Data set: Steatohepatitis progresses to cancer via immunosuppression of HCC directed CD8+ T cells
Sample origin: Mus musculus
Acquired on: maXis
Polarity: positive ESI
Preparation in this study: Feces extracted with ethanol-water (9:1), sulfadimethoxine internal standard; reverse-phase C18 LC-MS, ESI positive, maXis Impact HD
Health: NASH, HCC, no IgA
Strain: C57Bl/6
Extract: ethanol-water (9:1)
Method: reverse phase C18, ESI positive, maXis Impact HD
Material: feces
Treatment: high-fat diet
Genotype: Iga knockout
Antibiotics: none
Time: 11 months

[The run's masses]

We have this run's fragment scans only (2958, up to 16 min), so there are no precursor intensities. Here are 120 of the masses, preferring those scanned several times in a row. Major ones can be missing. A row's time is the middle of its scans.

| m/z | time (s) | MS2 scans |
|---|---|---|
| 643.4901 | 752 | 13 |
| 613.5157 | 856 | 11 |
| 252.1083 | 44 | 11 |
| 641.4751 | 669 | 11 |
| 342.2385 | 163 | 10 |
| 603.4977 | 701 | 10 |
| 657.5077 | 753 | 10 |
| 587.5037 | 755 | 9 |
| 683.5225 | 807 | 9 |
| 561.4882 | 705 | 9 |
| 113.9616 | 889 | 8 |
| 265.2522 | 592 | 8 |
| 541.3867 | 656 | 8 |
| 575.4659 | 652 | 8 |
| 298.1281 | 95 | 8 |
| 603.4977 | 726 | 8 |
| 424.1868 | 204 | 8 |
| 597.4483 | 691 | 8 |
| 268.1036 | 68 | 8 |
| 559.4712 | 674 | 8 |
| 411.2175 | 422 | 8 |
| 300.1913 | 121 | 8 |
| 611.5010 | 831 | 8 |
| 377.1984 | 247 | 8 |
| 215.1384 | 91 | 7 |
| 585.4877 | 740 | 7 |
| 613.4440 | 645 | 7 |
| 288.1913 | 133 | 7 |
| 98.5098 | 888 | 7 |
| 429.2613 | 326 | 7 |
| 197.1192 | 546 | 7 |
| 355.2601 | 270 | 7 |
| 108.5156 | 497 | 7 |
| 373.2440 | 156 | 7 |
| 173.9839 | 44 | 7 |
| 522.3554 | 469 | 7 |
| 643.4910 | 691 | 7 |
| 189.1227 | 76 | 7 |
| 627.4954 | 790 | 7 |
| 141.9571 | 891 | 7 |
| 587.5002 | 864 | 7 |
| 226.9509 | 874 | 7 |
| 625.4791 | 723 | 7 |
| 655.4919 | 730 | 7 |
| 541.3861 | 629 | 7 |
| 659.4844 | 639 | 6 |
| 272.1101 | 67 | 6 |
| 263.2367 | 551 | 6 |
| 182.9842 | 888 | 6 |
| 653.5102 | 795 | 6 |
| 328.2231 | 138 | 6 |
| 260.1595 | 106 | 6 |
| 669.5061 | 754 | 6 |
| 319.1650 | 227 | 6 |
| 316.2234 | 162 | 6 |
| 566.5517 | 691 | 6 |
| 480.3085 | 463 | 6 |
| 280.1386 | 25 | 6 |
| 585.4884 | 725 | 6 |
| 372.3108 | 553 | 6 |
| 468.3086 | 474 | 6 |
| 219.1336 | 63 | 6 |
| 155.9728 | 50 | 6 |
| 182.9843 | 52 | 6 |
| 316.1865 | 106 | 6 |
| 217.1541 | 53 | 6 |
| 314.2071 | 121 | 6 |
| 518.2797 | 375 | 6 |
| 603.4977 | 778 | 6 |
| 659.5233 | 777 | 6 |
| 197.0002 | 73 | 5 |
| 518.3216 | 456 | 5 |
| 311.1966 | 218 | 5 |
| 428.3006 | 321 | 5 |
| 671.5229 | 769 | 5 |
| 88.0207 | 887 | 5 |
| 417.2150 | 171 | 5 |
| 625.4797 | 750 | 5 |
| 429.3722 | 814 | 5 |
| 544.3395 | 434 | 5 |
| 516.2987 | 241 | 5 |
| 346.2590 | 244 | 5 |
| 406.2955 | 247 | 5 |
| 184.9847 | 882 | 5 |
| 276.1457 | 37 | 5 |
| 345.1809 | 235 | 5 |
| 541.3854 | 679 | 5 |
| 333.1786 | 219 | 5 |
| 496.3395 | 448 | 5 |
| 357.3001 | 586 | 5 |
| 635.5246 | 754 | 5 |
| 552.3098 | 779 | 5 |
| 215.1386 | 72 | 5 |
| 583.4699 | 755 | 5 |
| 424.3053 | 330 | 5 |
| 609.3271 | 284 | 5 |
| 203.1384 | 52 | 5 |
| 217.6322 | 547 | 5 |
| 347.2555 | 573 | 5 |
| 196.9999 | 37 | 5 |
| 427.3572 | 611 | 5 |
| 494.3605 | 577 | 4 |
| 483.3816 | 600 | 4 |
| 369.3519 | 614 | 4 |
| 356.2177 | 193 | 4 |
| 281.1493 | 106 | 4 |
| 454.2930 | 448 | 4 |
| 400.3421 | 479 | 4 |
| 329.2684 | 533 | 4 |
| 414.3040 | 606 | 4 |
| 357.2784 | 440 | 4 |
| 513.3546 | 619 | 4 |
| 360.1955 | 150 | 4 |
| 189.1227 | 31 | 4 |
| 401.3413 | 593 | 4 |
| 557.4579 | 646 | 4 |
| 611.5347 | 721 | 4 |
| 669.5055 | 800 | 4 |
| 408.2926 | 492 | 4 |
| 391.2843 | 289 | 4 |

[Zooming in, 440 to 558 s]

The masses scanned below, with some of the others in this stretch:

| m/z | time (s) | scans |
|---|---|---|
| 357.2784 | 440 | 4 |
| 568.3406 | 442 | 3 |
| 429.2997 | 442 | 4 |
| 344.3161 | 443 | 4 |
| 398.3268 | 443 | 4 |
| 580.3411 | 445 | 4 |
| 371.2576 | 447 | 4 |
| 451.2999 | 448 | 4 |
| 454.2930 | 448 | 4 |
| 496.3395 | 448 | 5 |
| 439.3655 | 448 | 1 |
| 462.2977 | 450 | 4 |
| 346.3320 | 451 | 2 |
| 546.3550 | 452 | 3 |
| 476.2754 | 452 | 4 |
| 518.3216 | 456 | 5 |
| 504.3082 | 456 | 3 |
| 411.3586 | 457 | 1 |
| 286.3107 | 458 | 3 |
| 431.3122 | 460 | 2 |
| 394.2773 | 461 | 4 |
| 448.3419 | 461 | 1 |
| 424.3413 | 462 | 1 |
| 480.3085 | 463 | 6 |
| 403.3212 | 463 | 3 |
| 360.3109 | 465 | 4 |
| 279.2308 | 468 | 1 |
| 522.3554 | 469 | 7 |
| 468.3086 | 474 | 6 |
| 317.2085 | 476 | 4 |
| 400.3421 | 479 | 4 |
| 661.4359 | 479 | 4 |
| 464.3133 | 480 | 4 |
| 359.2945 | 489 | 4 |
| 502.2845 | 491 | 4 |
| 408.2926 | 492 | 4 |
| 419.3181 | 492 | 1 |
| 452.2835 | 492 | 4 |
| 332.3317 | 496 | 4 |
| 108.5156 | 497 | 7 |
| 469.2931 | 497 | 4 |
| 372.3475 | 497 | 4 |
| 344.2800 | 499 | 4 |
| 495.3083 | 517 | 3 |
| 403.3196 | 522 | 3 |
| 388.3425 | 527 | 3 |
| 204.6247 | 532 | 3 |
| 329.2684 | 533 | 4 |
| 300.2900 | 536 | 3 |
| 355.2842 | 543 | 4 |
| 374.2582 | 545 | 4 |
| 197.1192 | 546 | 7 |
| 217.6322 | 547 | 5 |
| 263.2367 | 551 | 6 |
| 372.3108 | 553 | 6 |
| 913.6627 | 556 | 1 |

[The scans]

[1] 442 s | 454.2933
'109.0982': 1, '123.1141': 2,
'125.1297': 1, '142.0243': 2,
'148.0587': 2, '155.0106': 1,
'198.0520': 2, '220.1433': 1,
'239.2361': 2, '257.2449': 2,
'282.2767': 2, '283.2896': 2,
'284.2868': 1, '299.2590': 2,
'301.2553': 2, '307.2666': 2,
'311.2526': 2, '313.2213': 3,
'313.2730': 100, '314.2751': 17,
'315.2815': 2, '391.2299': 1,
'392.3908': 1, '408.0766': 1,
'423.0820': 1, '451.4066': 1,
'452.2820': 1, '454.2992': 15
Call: Level 3: LPE 16:0 | C21H44NO7P | [M+H]+. Branching and the place of the chain on the backbone are not determined.
Fragment ions: 313.2730 = C19H37O3+

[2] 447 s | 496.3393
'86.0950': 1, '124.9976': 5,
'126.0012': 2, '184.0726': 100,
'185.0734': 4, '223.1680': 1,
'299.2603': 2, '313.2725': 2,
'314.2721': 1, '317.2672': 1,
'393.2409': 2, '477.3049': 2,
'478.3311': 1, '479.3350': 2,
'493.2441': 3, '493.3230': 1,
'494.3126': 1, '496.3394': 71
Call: The ion is C24H51NO7P+. Likely class: Glycerophospholipids.
Fragment ions: 496.3394 = precursor; 184.0726 = C5H15NO4P+

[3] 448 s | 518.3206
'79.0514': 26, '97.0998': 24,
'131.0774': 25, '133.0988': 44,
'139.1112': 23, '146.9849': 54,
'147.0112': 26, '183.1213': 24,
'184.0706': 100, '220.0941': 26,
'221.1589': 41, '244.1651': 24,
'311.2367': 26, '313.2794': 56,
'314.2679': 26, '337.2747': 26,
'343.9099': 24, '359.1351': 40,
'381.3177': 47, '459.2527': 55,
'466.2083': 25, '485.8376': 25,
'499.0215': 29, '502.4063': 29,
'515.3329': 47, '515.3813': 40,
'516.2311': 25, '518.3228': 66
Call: The ion is C24H50NNaO7P+. This scan alone may not settle the call.

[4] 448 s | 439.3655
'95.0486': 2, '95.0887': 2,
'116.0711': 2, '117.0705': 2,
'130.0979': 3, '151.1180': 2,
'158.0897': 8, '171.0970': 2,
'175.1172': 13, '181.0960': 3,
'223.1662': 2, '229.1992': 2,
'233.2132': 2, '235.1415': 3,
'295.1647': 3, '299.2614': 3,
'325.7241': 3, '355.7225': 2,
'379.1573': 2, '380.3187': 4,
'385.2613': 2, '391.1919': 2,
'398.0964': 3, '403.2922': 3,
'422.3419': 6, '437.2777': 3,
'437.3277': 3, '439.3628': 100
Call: Tentative composition C24H47N4O3+.

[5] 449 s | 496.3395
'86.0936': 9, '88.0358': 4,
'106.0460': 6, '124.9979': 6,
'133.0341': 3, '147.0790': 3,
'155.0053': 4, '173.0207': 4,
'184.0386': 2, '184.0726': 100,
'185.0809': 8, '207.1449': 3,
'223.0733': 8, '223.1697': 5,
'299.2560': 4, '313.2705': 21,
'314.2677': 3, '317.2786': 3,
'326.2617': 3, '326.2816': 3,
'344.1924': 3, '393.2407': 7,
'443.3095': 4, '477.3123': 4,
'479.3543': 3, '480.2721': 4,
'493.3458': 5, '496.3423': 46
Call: The ion is C24H51NO7P+. Likely class: Glycerophospholipids.
Fragment ions: 496.3423 = precursor; 299.2560 = C18H35O3+; 185.0809 = C9H13O4+; 184.0726 = C5H15NO4P+

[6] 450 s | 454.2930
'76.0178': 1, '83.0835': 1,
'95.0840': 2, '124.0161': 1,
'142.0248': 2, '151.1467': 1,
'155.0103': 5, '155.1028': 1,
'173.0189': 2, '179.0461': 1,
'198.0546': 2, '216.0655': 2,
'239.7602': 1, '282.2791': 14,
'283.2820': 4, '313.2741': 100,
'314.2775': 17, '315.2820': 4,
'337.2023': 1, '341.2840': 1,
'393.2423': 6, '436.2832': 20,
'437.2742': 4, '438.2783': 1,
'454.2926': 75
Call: Fragments are those of a lysophosphatidylethanolamine. Mass fits LPE 16:0, C21H44NO7P, as [M+H]+.
Fragment ions: 454.2926 = precursor; 313.2741 = C19H37O3+; 282.2791 = C18H36NO+; 155.0103 = C3H8O5P+

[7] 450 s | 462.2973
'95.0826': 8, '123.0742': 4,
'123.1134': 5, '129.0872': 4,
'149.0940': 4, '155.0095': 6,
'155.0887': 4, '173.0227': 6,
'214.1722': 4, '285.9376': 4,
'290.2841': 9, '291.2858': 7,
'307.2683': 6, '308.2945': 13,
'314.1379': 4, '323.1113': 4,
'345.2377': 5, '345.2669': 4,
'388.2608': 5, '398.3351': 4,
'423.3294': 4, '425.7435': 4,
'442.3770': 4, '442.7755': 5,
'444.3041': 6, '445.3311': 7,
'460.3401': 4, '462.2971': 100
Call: Tentative composition C23H45NO6P+.

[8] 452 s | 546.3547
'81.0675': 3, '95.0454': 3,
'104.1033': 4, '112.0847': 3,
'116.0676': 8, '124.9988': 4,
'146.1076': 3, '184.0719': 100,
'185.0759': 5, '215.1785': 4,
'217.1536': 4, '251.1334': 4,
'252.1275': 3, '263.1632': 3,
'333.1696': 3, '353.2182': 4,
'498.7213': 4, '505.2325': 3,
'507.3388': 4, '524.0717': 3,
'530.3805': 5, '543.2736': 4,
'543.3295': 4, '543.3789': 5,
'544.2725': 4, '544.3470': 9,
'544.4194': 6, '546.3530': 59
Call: C28H53NO7P+; most likely C28H52NO7P as [M+H]+. No structure assigned.
Fragment ions: 546.3530 = precursor; 184.0719 = C5H15NO4P+

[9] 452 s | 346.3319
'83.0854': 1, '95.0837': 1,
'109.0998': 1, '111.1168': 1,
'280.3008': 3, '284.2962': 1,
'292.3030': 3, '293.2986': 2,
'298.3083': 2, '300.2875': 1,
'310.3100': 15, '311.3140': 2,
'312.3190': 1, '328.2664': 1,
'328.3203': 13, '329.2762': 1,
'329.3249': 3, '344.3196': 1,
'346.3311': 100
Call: C20H44NO3+; most likely C20H43NO3 as [M+H]+. No structure assigned. This scan alone may not settle the call.
Fragment ions: 346.3311 = precursor; 328.3203 = C20H42NO2+ (loss of H2O); 310.3100 = C20H40NO+ (loss of 2 H2O); 300.2875 = C18H38NO2+ (loss of C2H6O); 298.3083 = C19H40NO+ (loss of CH4O2); 111.1168 = C8H15+

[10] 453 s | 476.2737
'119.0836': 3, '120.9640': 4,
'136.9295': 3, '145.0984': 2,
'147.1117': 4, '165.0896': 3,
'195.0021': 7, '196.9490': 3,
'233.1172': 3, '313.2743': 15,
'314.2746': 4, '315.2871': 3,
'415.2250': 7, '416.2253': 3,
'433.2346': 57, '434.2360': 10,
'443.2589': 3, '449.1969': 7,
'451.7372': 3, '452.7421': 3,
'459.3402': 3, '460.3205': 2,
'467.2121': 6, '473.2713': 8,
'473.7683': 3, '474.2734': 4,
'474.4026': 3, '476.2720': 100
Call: Comes out with scan 1, and the two masses fit one molecule, C21H44NO7P, as [M+H]+ there and [M+Na]+ here. So this ion is probably C21H44NNaO7P+.

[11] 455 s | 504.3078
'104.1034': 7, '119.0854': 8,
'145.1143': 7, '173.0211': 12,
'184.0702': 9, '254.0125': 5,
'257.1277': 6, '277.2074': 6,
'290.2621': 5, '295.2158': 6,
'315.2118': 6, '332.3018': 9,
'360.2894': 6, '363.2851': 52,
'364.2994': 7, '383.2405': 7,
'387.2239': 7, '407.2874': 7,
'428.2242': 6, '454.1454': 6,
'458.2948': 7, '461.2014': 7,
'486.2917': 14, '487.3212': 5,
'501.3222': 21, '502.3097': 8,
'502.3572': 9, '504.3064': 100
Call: Tentative composition C25H47NO7P+.

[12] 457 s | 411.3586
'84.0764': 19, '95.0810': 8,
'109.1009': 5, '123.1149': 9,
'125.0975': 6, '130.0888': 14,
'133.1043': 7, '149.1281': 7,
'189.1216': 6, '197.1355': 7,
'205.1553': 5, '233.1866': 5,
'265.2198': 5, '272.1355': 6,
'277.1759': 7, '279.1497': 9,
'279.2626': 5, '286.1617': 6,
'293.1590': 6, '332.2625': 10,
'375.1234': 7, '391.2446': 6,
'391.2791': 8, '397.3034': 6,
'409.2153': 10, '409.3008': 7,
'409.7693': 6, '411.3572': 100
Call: Tentative composition C24H47N2O3+. This scan alone may not settle the call.

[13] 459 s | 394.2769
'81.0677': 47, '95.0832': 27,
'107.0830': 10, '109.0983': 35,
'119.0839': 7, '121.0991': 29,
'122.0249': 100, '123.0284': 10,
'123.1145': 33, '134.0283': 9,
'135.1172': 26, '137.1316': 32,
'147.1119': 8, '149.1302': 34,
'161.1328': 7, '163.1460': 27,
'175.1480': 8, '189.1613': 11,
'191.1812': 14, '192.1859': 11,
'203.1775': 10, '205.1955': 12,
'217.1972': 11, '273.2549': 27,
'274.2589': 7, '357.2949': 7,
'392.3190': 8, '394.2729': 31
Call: The ion is C23H40NO2S+. This scan alone may not settle the call. Much of the strong signal is not assigned to this ion.

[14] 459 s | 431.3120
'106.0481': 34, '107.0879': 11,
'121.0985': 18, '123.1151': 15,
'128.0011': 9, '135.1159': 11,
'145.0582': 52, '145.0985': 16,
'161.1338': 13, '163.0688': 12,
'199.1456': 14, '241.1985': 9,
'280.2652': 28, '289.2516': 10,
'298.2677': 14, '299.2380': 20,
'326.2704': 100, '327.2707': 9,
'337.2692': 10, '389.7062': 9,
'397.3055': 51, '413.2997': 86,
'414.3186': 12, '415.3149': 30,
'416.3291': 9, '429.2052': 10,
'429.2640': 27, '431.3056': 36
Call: Tentative composition C22H43N2O6+. This scan alone may not settle the call.

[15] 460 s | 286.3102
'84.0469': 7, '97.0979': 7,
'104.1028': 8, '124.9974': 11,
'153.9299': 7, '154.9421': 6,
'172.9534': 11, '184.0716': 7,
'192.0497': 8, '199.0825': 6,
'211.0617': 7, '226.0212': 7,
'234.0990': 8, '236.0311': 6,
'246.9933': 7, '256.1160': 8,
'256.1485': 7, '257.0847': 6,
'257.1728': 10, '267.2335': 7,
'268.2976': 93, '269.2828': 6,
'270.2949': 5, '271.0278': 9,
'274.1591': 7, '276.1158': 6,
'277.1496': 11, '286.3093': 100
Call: A weak lead: SPB 18:0;O, C18H39NO, [M+H]+.
Fragment ions: 286.3093 = precursor; 269.2828 = C18H37O+ (loss of NH3); 268.2976 = C18H38N+ (loss of H2O)

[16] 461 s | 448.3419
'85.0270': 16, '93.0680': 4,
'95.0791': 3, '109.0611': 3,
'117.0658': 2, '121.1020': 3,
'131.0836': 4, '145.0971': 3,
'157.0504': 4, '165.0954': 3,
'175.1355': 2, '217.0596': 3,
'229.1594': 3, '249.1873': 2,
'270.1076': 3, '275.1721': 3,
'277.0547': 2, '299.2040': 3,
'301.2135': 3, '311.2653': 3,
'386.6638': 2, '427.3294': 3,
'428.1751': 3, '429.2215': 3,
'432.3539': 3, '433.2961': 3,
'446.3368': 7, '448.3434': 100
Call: Tentative composition C27H46NO4+.

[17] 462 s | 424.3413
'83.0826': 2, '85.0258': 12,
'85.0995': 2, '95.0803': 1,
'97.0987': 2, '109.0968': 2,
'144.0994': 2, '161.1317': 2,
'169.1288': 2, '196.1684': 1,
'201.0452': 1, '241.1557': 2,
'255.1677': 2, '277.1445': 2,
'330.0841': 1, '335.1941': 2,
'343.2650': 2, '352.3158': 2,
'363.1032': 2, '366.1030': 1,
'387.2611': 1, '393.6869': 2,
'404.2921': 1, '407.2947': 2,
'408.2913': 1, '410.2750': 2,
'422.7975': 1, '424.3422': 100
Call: Tentative composition C25H46NO4+.

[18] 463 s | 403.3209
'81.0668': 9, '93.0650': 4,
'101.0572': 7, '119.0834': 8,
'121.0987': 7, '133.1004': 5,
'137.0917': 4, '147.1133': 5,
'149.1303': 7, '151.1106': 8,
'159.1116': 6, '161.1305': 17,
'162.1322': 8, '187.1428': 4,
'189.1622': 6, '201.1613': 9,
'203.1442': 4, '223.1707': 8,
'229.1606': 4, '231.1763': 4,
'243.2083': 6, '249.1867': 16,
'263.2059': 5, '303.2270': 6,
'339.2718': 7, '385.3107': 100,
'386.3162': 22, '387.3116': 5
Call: The ion is C26H43O3+. This scan alone may not settle the call.
Fragment ions: 385.3107 = C26H41O2+ (loss of H2O); 189.1622 = C14H21+; 151.1106 = C10H15O+; 133.1004 = C10H13+

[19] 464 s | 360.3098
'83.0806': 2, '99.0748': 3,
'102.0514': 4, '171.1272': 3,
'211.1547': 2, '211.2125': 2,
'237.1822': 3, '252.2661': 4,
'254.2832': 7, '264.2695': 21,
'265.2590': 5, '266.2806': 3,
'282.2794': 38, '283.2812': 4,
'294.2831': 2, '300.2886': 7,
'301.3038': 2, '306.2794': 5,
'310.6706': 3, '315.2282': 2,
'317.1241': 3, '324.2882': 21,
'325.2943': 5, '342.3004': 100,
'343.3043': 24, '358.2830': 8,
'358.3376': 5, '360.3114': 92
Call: A weak lead: Cer 20:0;O3, C20H41NO4, [M+H]+. This scan alone may not settle the call.
Fragment ions: 360.3114 = precursor; 342.3004 = C20H40NO3+ (loss of H2O); 324.2882 = C20H38NO2+ (loss of 2 H2O); 306.2794 = C20H36NO+ (loss of 3 H2O); 300.2886 = C18H38NO2+ (loss of C2H4O2); 282.2794 = C18H36NO+ (loss of C2H6O3); 254.2832 = C17H36N+

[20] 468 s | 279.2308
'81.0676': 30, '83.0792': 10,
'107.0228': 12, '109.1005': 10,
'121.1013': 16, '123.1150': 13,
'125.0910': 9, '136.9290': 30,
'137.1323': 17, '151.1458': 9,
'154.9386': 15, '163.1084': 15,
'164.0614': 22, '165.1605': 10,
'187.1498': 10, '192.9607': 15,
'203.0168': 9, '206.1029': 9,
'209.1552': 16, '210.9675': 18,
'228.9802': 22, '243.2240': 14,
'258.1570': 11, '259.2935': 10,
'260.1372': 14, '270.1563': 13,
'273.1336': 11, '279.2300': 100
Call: Tentative composition C18H31O2+. Much of the strong signal is not assigned to this ion.

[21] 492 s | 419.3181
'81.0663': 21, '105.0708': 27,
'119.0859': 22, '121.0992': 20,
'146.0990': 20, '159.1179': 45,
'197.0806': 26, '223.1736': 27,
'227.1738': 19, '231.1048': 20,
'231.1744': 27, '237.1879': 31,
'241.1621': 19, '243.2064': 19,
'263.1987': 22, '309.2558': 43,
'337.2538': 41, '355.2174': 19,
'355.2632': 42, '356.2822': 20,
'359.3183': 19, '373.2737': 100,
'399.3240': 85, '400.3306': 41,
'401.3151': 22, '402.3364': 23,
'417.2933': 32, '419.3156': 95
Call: Losses from the precursor: C2H6O to 373.2737. Small ions: 119.0859 C9H11+.

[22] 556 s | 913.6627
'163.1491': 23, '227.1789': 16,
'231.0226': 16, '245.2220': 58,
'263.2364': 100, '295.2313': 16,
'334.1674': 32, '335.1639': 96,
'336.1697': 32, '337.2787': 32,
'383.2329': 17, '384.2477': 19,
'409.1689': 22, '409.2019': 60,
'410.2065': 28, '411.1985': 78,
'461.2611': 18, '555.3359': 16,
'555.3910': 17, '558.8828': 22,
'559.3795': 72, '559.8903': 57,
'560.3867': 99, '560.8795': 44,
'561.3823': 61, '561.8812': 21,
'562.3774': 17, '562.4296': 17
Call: A weak lead: PS 44:4, C50H90NO10P, [M+NH4]+.
Fragment ions: 561.3823 = C25H58N2O9P+; 555.3910 = C30H56N2O5P+; 555.3359 = C25H52N2O9P+; 384.2477 = C17H39NO6P+; 335.1639 = C22H23O3+; 263.2364 = C18H31O+; 245.2220 = C13H29N2O2+; 227.1789 = C17H23+

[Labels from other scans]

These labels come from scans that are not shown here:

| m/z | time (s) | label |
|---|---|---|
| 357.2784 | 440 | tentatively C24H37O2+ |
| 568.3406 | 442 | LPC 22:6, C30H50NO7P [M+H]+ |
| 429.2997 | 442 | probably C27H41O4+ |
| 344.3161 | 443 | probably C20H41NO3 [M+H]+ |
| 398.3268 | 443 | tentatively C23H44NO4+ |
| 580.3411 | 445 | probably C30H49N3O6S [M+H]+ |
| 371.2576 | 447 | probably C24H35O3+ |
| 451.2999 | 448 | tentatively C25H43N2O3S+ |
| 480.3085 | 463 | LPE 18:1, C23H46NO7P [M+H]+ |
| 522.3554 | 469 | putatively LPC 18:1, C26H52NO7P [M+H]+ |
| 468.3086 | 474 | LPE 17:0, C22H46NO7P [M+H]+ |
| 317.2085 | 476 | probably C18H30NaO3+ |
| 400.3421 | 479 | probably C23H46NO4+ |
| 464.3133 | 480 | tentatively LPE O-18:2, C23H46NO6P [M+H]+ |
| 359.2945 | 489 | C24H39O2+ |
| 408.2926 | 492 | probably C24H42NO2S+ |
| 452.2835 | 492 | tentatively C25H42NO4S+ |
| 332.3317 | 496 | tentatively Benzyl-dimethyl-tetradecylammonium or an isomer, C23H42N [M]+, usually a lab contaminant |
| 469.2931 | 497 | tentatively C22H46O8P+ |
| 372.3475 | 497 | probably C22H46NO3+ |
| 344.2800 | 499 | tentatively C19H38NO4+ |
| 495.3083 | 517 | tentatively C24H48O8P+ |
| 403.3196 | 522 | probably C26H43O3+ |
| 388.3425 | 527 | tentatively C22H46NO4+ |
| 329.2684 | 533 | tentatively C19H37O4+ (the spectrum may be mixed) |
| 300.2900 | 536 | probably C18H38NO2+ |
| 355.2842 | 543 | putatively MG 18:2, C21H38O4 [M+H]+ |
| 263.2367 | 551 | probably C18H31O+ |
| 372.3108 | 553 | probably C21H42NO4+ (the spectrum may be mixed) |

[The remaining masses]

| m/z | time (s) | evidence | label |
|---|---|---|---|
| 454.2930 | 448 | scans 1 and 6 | LPE 16:0, C21H44NO7P [M+H]+ |
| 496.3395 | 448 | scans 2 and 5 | C24H51NO7P+ |
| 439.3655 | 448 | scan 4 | tentatively C24H47N4O3+ |
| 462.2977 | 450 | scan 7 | tentatively C23H45NO6P+ |
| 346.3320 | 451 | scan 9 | probably C20H43NO3 [M+H]+ |
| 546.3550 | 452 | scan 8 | probably C28H52NO7P [M+H]+ |
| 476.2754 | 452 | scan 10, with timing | probably [M+Na]+ of the molecule that gives 454.2930 (LPE 16:0) |
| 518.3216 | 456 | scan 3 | probably C24H50NNaO7P+ |
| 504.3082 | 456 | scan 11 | tentatively C25H47NO7P+ |
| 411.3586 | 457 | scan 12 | tentatively C24H47N2O3+ |
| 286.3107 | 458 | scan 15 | tentatively SPB 18:0;O, C18H39NO [M+H]+ |
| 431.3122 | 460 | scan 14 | tentatively C22H43N2O6+ |
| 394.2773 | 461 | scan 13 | probably C23H40NO2S+ (the spectrum may be mixed) |
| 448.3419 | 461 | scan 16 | tentatively C27H46NO4+ |
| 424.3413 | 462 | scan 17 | tentatively C25H46NO4+ |
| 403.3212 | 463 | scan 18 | probably C26H43O3+ |
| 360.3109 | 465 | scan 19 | tentatively Cer 20:0;O3, C20H41NO4 [M+H]+ |
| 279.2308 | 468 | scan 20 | tentatively C18H31O2+ (the spectrum may be mixed) |
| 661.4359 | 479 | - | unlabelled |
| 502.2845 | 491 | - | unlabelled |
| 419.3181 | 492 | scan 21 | unlabelled |
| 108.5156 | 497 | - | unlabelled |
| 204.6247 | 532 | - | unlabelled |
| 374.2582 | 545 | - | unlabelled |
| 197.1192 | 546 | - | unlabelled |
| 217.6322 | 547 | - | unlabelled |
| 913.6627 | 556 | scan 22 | tentatively PS 44:4, C50H90NO10P [M+NH4]+ |

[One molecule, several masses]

- At 448 s, 2 masses probably come from one molecule, LPE 16:0 (C21H44NO7P): 454.2930 [M+H]+ and 476.2754 [M+Na]+.